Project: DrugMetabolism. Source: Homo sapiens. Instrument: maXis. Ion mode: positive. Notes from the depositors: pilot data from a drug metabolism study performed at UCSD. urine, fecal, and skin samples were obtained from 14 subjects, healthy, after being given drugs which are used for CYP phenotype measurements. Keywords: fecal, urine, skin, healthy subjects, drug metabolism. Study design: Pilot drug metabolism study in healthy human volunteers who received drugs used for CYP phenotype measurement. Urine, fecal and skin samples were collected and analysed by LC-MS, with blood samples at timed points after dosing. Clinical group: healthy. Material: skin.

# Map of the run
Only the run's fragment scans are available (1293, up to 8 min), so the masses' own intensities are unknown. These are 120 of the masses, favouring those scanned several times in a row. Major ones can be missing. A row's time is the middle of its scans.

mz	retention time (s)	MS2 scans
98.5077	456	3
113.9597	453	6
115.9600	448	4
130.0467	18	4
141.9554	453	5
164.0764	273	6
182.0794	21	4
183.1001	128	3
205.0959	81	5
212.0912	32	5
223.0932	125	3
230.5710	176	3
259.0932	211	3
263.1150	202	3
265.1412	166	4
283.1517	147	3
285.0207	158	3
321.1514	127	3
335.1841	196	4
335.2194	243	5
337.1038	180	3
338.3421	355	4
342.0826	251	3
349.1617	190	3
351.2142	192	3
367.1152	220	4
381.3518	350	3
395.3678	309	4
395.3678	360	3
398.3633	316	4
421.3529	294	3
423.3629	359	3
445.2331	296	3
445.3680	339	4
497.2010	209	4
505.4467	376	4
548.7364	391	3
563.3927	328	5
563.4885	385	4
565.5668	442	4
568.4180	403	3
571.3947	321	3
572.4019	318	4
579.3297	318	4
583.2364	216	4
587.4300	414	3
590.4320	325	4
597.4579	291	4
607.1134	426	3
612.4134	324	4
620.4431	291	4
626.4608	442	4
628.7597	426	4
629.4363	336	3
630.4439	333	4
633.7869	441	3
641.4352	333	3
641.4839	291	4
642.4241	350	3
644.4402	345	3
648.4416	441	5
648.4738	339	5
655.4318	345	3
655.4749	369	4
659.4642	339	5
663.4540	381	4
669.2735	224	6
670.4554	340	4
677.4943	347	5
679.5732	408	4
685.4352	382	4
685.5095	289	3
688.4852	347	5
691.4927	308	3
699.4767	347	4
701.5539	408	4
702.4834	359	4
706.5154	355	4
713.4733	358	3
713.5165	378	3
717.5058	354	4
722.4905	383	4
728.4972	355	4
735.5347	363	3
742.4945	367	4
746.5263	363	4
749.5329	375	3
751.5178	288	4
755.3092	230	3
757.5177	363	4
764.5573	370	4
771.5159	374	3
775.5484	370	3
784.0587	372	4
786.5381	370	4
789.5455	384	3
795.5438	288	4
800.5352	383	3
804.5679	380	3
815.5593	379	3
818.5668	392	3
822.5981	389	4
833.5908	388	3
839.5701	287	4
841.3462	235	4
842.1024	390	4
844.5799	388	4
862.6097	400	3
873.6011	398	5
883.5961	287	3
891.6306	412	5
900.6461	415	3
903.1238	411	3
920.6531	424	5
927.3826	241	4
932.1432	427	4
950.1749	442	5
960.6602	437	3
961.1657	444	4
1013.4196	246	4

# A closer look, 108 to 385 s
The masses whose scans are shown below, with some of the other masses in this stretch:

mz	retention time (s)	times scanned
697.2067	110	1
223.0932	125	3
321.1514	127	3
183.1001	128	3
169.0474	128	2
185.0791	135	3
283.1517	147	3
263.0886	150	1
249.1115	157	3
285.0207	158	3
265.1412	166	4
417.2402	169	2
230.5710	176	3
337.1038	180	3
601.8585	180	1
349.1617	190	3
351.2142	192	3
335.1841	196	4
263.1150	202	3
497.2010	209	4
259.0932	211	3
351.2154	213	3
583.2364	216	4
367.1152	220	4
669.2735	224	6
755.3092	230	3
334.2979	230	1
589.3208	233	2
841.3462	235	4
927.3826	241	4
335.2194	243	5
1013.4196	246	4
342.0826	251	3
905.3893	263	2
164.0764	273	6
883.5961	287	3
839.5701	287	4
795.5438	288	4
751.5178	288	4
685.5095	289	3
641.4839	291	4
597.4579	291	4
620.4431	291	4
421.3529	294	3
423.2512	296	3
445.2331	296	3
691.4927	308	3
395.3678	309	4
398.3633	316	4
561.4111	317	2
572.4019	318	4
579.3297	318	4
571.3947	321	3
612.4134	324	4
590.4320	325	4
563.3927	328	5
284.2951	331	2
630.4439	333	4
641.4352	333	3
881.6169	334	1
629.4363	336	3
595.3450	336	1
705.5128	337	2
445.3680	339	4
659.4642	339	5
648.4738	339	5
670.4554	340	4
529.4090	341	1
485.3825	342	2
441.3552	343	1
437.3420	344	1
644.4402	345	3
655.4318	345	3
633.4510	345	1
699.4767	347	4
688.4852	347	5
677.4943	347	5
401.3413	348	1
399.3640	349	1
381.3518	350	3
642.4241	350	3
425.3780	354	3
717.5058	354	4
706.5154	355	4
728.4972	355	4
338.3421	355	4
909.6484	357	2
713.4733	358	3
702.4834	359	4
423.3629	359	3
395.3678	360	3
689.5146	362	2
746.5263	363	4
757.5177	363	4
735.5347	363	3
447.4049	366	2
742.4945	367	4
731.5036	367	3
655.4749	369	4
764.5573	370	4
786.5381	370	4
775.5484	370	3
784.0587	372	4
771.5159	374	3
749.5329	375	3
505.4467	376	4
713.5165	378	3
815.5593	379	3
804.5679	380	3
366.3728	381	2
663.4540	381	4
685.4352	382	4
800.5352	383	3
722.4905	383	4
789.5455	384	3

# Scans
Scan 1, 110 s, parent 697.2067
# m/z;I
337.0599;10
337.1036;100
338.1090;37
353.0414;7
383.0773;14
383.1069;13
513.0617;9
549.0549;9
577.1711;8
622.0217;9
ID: Ranked ion formulas (unconfirmed): C30H37N2O17+, score 0.08. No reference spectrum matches.

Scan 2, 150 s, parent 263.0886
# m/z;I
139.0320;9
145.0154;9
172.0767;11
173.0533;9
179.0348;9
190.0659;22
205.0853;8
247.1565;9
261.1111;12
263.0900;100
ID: No confident formula. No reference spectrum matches.

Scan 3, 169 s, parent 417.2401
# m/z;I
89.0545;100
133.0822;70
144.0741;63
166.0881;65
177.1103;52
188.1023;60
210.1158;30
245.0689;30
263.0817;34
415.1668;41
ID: No confident formula. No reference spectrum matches.

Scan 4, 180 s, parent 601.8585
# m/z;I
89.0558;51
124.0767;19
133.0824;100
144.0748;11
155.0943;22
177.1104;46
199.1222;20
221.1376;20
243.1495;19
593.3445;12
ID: By mass alone: 144.0748 C5H10N3O2+, 124.0767 C7H10NO+. No confident formula. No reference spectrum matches.

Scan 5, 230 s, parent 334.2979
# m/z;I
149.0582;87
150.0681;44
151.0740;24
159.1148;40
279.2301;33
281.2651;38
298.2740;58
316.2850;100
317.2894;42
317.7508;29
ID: Ion formula probably C18H40NO4+. A better scan would help confirm this.

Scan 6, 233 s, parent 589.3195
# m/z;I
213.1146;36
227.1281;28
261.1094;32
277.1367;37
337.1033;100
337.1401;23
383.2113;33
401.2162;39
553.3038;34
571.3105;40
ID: Ion formula C29H49O12+; adduct and structure open. A better scan would help confirm this.

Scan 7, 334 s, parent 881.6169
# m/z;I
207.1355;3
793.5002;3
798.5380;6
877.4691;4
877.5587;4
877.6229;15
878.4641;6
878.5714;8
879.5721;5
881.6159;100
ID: Ion formula probably C44H90NaO15+. This ion alone may not settle the call.

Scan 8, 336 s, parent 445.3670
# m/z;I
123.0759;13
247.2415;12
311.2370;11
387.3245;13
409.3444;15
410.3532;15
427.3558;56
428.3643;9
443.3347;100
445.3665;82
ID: Ion formula probably C29H49O3+.

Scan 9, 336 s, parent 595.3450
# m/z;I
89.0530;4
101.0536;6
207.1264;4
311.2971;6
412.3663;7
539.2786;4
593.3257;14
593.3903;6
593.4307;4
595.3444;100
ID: Ion formula probably C30H52NaO10+. This ion alone may not settle the call.

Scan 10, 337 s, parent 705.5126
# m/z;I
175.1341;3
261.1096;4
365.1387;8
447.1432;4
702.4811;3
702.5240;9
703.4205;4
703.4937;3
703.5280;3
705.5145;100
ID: Ion formula probably C36H74NaO11+. This ion alone may not settle the call.

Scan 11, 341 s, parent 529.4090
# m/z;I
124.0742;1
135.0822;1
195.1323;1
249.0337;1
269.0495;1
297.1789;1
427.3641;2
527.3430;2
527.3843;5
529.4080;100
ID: Ion formula C28H58NaO7+; adduct and structure open. This ion alone may not settle the call.

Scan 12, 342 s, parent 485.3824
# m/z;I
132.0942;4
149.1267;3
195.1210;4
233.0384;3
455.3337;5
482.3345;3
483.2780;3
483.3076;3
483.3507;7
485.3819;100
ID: Ion formula C26H54NaO6+; adduct and structure open. This ion alone may not settle the call.

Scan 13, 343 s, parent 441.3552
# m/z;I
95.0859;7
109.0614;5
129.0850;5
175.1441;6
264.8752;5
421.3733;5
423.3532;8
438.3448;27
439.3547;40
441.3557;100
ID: By mass alone: 95.0859 C7H11+. No confident formula. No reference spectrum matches.

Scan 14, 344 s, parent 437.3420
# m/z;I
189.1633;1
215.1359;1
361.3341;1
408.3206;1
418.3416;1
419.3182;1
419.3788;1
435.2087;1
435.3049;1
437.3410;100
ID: Ion formula probably C30H45O2+. A better scan would help confirm this.

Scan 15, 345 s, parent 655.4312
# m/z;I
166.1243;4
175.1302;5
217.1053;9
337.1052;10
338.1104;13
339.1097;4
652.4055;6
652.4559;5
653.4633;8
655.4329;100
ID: Ion formula probably C36H65KNaO6+. This ion alone may not settle the call.

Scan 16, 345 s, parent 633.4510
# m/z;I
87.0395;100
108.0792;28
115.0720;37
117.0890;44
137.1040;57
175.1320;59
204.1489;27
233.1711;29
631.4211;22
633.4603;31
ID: Ion formula probably C36H66KO6+. This ion alone may not settle the call. Much of the strong signal is not assigned to this ion.

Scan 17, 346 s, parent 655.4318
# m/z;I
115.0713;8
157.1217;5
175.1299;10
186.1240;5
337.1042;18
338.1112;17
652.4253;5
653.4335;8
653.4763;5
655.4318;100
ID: Ion formula probably C36H65KNaO6+. This ion alone may not settle the call.

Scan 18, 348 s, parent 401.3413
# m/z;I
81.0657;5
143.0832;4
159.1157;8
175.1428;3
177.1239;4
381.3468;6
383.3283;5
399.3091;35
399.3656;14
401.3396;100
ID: Ion formula probably C27H45O2+.

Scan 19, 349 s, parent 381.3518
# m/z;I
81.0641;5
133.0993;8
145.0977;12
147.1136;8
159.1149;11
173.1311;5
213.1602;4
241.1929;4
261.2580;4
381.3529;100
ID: Ion formula C28H45+; adduct and structure open.

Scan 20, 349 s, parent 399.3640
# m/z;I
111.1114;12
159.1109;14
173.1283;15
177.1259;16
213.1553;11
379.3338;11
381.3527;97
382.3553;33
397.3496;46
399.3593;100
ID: Ion formula C28H47O+; adduct and structure open. Confidence 0.95. Class: Steroids and steroid derivatives. A better scan would help confirm this.
Peak formulas, by exact mass:
- 177.1259: C12H17O+
- 381.3527: C28H45+ (H2O lost)
- 399.3593: C28H47O+ (precursor)
Chance of each structure for C28H46O [M+H]+:
- Dihydrotachysterol, CC1CCC(O)CC1=CC=C1CCCC2(C)C1CCC2C(C)C=CC(C)C(C)C (0.22)
- fecosterol, C=C(CCC(C)C1CCC2C3=C(CCC21C)C1(C)CCC(O)CC1CC3)C(C)C (0.08)
- 19-methyl-9,10-seco-5,7,10(19)-cholestatrien-3-ol, CC=C1CCC(O)CC1=CC=C1CCCC2(C)C1CCC2C(C)CCCC(C)C (0.08)
- episterol, C=C(CCC(C)C1CCC2C3=CCC4CC(O)CCC4(C)C3CCC21C)C(C)C (0.07)
- other (0.55)

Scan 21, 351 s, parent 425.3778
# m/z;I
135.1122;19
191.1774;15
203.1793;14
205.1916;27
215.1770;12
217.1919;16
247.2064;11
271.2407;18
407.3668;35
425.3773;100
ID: Ion formula C30H49O+; adduct and structure open.

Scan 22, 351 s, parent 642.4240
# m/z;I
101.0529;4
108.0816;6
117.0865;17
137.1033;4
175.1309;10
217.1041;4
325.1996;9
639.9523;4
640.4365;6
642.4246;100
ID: By mass alone: 108.0816 C7H10N+. No confident formula. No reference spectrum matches.

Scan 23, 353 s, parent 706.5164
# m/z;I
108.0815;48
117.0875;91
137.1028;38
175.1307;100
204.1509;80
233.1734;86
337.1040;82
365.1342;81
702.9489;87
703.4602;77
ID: Ion formula probably C41H73NO6P+. This ion alone may not settle the call.

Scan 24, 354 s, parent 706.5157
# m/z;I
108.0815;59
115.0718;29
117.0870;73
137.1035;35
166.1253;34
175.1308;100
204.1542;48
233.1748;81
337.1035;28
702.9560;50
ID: By mass alone: 108.0815 C7H10N+. No confident formula. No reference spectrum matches.

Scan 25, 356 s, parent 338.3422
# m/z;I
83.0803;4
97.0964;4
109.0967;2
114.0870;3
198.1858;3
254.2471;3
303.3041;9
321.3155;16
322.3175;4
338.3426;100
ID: A weak lead: FA 22:1 amide, C22H43NO, [M+H]+. A better scan would help confirm this. Confidence 0.53.
Peak formulas, by exact mass:
- 198.1858: C12H24NO+
- 254.2471: C16H32NO+ (C6H12 lost)
- 303.3041: C22H39+ (H2O + NH3 lost)
- 321.3155: C22H41O+ (NH3 lost)
- 338.3426: C22H44NO+ (precursor)

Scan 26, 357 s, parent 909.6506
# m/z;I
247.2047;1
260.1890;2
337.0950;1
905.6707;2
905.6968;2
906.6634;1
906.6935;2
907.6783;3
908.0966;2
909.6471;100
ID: Ion formula probably C46H94NaO15+. This ion alone may not settle the call.

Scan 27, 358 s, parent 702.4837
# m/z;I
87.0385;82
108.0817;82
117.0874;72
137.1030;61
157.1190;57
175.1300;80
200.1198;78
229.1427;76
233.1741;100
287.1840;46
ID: By mass alone: 108.0817 C7H10N+. No confident formula. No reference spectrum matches.

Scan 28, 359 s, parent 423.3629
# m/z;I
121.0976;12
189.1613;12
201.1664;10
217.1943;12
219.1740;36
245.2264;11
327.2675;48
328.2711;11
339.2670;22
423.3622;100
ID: Likely formula C30H46O ([M+H]+, ion C30H47O+). Confidence 0.83.
Peak formulas, by exact mass:
- 189.1613: C14H21+
- 217.1943: C16H25+
- 219.1740: C15H23O+
- 245.2264: C18H29+
- 327.2675: C23H35O+ (C7H12 lost)
- 339.2670: C24H35O+ (C6H12 lost)
- 423.3622: C30H47O+ (precursor)

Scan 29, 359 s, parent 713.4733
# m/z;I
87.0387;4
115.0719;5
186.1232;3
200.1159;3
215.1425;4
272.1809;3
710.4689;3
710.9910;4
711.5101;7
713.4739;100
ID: Ion formula probably C37H71NaO9P+. This ion alone may not settle the call.

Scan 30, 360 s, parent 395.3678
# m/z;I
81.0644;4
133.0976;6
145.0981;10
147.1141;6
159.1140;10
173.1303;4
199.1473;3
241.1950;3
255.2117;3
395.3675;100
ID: Ion formula probably C29H47+. A better scan would help confirm this.

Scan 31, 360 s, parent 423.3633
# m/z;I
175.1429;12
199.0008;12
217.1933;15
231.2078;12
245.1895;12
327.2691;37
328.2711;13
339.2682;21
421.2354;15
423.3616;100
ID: Likely formula C30H46O ([M+H]+, ion C30H47O+).

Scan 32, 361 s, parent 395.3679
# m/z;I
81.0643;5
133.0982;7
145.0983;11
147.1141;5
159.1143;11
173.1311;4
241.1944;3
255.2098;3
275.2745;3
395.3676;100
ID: Ion formula probably C29H47+. A better scan would help confirm this.

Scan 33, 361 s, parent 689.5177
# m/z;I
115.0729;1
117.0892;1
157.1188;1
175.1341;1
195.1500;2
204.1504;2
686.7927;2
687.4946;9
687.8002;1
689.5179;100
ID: Ion formula probably C36H74NaO10+. This ion alone may not settle the call.

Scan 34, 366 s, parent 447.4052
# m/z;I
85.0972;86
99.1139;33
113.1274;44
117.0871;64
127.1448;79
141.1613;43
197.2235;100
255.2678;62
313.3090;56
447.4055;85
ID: Ion formula probably C26H55O5+. A better scan would help confirm this. Much of the strong signal is not assigned to this ion.

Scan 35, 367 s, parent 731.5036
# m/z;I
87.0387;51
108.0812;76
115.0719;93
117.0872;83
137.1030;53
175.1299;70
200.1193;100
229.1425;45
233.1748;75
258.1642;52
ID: Ion formula probably C41H73NaO7P+. This ion alone may not settle the call. Much of the strong signal is not assigned to this ion.

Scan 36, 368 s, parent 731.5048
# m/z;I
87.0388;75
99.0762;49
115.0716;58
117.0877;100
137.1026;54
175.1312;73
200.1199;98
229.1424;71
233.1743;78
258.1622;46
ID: Ion formula probably C41H73NaO7P+. This ion alone may not settle the call.

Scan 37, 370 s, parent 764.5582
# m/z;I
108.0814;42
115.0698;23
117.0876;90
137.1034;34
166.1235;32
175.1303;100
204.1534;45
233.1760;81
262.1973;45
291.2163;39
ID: By mass alone: 166.1235 C10H16NO+, 108.0814 C7H10N+. No confident formula. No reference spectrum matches.

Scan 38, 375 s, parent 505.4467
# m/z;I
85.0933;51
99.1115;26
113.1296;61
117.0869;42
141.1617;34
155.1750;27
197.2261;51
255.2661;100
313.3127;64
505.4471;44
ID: Ion formula probably C29H61O6+. Much of the strong signal is not assigned to this ion.

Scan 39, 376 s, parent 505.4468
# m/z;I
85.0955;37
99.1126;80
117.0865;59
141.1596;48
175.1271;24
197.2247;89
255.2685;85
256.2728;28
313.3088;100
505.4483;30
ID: Ion formula probably C29H61O6+.

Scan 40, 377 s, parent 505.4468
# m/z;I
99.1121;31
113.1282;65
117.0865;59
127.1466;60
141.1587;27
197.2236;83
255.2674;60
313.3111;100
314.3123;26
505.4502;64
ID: By mass alone: 127.1466 C9H19+. No confident formula. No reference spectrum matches.

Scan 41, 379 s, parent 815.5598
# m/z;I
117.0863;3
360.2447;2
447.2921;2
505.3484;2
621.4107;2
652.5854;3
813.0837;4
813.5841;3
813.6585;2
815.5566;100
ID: Ion formula probably C46H81NaO8P+. This ion alone may not settle the call.

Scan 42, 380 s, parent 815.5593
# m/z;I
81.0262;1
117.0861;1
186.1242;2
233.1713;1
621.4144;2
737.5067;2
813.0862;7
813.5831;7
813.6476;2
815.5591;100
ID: Ion formula probably C46H81NaO8P+. This ion alone may not settle the call.

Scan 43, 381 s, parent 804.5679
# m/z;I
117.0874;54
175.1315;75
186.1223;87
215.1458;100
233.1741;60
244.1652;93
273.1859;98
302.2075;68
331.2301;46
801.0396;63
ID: Ion formula probably C45H79N3O7P+. This ion alone may not settle the call. Confidence 0.58.
Peak formulas, by exact mass:
- 175.1315: C9H19O3+
- 186.1223: C8H16N3O2+
- 233.1741: C12H25O4+
- 244.1652: C11H22N3O3+
- 273.1859: C18H25O2+

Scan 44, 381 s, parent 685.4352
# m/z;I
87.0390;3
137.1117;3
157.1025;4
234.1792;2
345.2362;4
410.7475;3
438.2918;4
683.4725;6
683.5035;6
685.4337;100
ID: Ion formula C42H63NaO4P+; adduct and structure open. This ion alone may not settle the call.

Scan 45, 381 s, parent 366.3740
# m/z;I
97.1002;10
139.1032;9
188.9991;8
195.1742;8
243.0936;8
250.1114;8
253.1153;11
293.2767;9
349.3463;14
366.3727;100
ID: Ion formula probably C24H48NO+.

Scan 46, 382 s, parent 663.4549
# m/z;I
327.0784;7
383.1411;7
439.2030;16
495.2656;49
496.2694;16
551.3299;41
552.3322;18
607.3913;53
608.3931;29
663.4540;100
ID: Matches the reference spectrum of Tris(2,4-di-tert-butylphenyl)phosphate. Formula C42H63O4P, ion [M+H]+, structure CC(C)(C)c1ccc(OP(=O)(Oc2ccc(C(C)(C)C)cc2C(C)(C)C)Oc2ccc(C(C)(C)C)cc2C(C)(C)C)c(C(C)(C)C)c1.
Peak formulas, by exact mass:
- 383.1411: C22H24O4P+
- 439.2030: C26H32O4P+
- 495.2656: C30H40O4P+
- 551.3299: C34H48O4P+
- 607.3913: C38H56O4P+ (C4H8 lost)
- 663.4540: C42H64O4P+ (precursor)

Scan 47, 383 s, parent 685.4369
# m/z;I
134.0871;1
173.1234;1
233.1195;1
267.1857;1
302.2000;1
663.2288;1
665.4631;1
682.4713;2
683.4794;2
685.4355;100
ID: Comes out with scan 46, and together they fit one molecule, C42H63O4P, as [M+H]+ there and [M+Na]+ here. The ion is then C42H63NaO4P+.

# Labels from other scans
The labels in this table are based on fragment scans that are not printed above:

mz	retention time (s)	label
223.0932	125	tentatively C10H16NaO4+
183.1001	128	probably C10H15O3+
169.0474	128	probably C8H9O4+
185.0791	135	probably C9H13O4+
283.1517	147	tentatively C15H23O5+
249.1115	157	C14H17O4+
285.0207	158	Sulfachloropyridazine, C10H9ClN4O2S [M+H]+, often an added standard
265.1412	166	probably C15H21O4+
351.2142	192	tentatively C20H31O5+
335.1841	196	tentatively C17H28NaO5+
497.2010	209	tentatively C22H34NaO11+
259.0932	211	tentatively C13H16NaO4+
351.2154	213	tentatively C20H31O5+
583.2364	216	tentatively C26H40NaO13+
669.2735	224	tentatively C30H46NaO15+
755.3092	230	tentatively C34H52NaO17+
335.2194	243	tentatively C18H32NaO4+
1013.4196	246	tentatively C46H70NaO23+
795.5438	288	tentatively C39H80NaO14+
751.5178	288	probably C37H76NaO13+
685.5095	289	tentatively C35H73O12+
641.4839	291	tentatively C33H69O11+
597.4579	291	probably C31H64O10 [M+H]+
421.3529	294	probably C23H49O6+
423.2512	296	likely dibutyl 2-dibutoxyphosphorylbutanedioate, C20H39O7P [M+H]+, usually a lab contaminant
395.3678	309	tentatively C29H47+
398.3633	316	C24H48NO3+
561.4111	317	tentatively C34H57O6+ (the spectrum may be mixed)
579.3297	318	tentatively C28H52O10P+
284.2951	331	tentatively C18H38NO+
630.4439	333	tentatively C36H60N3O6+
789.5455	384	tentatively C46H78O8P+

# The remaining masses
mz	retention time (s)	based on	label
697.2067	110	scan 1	not assigned
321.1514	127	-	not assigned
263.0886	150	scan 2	not assigned
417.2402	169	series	likely a PEG-type polymer or detergent, one of a series with steps of C2H4O
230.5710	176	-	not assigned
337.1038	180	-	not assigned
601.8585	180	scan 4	not assigned
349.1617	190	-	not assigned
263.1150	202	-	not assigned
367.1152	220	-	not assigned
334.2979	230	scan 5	tentatively C18H40NO4+
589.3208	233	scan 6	probably C29H49O12+
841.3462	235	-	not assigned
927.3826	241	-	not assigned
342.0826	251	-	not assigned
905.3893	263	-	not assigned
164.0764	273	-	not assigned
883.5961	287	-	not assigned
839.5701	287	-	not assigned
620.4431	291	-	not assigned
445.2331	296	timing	probably [M+Na]+ of the molecule that gives 423.2512 (likely dibutyl 2-dibutoxyphosphorylbutanedioate), usually a lab contaminant
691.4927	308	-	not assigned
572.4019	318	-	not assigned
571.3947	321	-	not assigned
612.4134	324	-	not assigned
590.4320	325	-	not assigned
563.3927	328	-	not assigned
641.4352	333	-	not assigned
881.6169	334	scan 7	tentatively C44H90NaO15+
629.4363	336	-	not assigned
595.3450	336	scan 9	tentatively C30H52NaO10+
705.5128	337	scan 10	tentatively C36H74NaO11+
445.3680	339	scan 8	tentatively C29H49O3+
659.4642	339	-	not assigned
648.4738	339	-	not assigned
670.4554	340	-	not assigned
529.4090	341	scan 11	probably C28H58NaO7+
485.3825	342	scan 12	probably C26H54NaO6+
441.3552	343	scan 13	not assigned
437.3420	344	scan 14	tentatively C30H45O2+
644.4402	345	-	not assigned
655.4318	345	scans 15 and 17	tentatively C36H65KNaO6+
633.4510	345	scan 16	tentatively C36H66KO6+ (the spectrum may be mixed)
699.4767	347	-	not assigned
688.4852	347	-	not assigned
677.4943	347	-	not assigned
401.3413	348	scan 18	tentatively C27H45O2+
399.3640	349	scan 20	probably C28H47O+
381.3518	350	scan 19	probably C28H45+
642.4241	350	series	likely a PEG-type polymer or detergent, one of a series with steps of C2H4O
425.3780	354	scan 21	probably C30H49O+
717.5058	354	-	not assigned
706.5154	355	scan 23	tentatively C41H73NO6P+
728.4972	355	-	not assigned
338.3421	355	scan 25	tentatively FA 22:1 amide, C22H43NO [M+H]+, usually a lab contaminant
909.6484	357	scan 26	tentatively C46H94NaO15+
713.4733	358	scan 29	tentatively C37H71NaO9P+
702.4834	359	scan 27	not assigned
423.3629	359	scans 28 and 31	probably C30H46O [M+H]+
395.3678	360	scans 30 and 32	tentatively C29H47+
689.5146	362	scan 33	tentatively C36H74NaO10+
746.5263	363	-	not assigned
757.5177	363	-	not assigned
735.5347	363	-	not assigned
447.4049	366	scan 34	tentatively C26H55O5+ (the spectrum may be mixed)
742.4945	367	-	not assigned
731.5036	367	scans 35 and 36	tentatively C41H73NaO7P+ (the spectrum may be mixed)
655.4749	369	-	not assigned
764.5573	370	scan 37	not assigned
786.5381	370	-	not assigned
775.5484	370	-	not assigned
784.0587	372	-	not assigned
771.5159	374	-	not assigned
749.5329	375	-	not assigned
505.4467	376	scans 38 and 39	tentatively C29H61O6+ (the spectrum may be mixed)
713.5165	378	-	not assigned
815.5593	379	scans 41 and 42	tentatively C46H81NaO8P+
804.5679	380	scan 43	tentatively C45H79N3O7P+
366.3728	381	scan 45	tentatively C24H48NO+
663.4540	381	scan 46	putatively Tris(2,4-di-tert-butylphenyl)phosphate, C42H63O4P [M+H]+, usually a lab contaminant
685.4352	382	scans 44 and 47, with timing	probably [M+Na]+ of the molecule that gives 663.4540 (putatively Tris(2,4-di-tert-butylphenyl)phosphate), usually a lab contaminant
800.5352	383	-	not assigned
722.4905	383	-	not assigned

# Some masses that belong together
- At 296 s, 2 masses probably come from one molecule, likely dibutyl 2-dibutoxyphosphorylbutanedioate (C20H39O7P), usually a lab contaminant: 423.2512 [M+H]+ and 445.2331 [M+Na]+.
- At 381 s, 2 masses probably come from one molecule, putatively Tris(2,4-di-tert-butylphenyl)phosphate (C42H63O4P), usually a lab contaminant: 663.4540 [M+H]+ and 685.4352 [M+Na]+.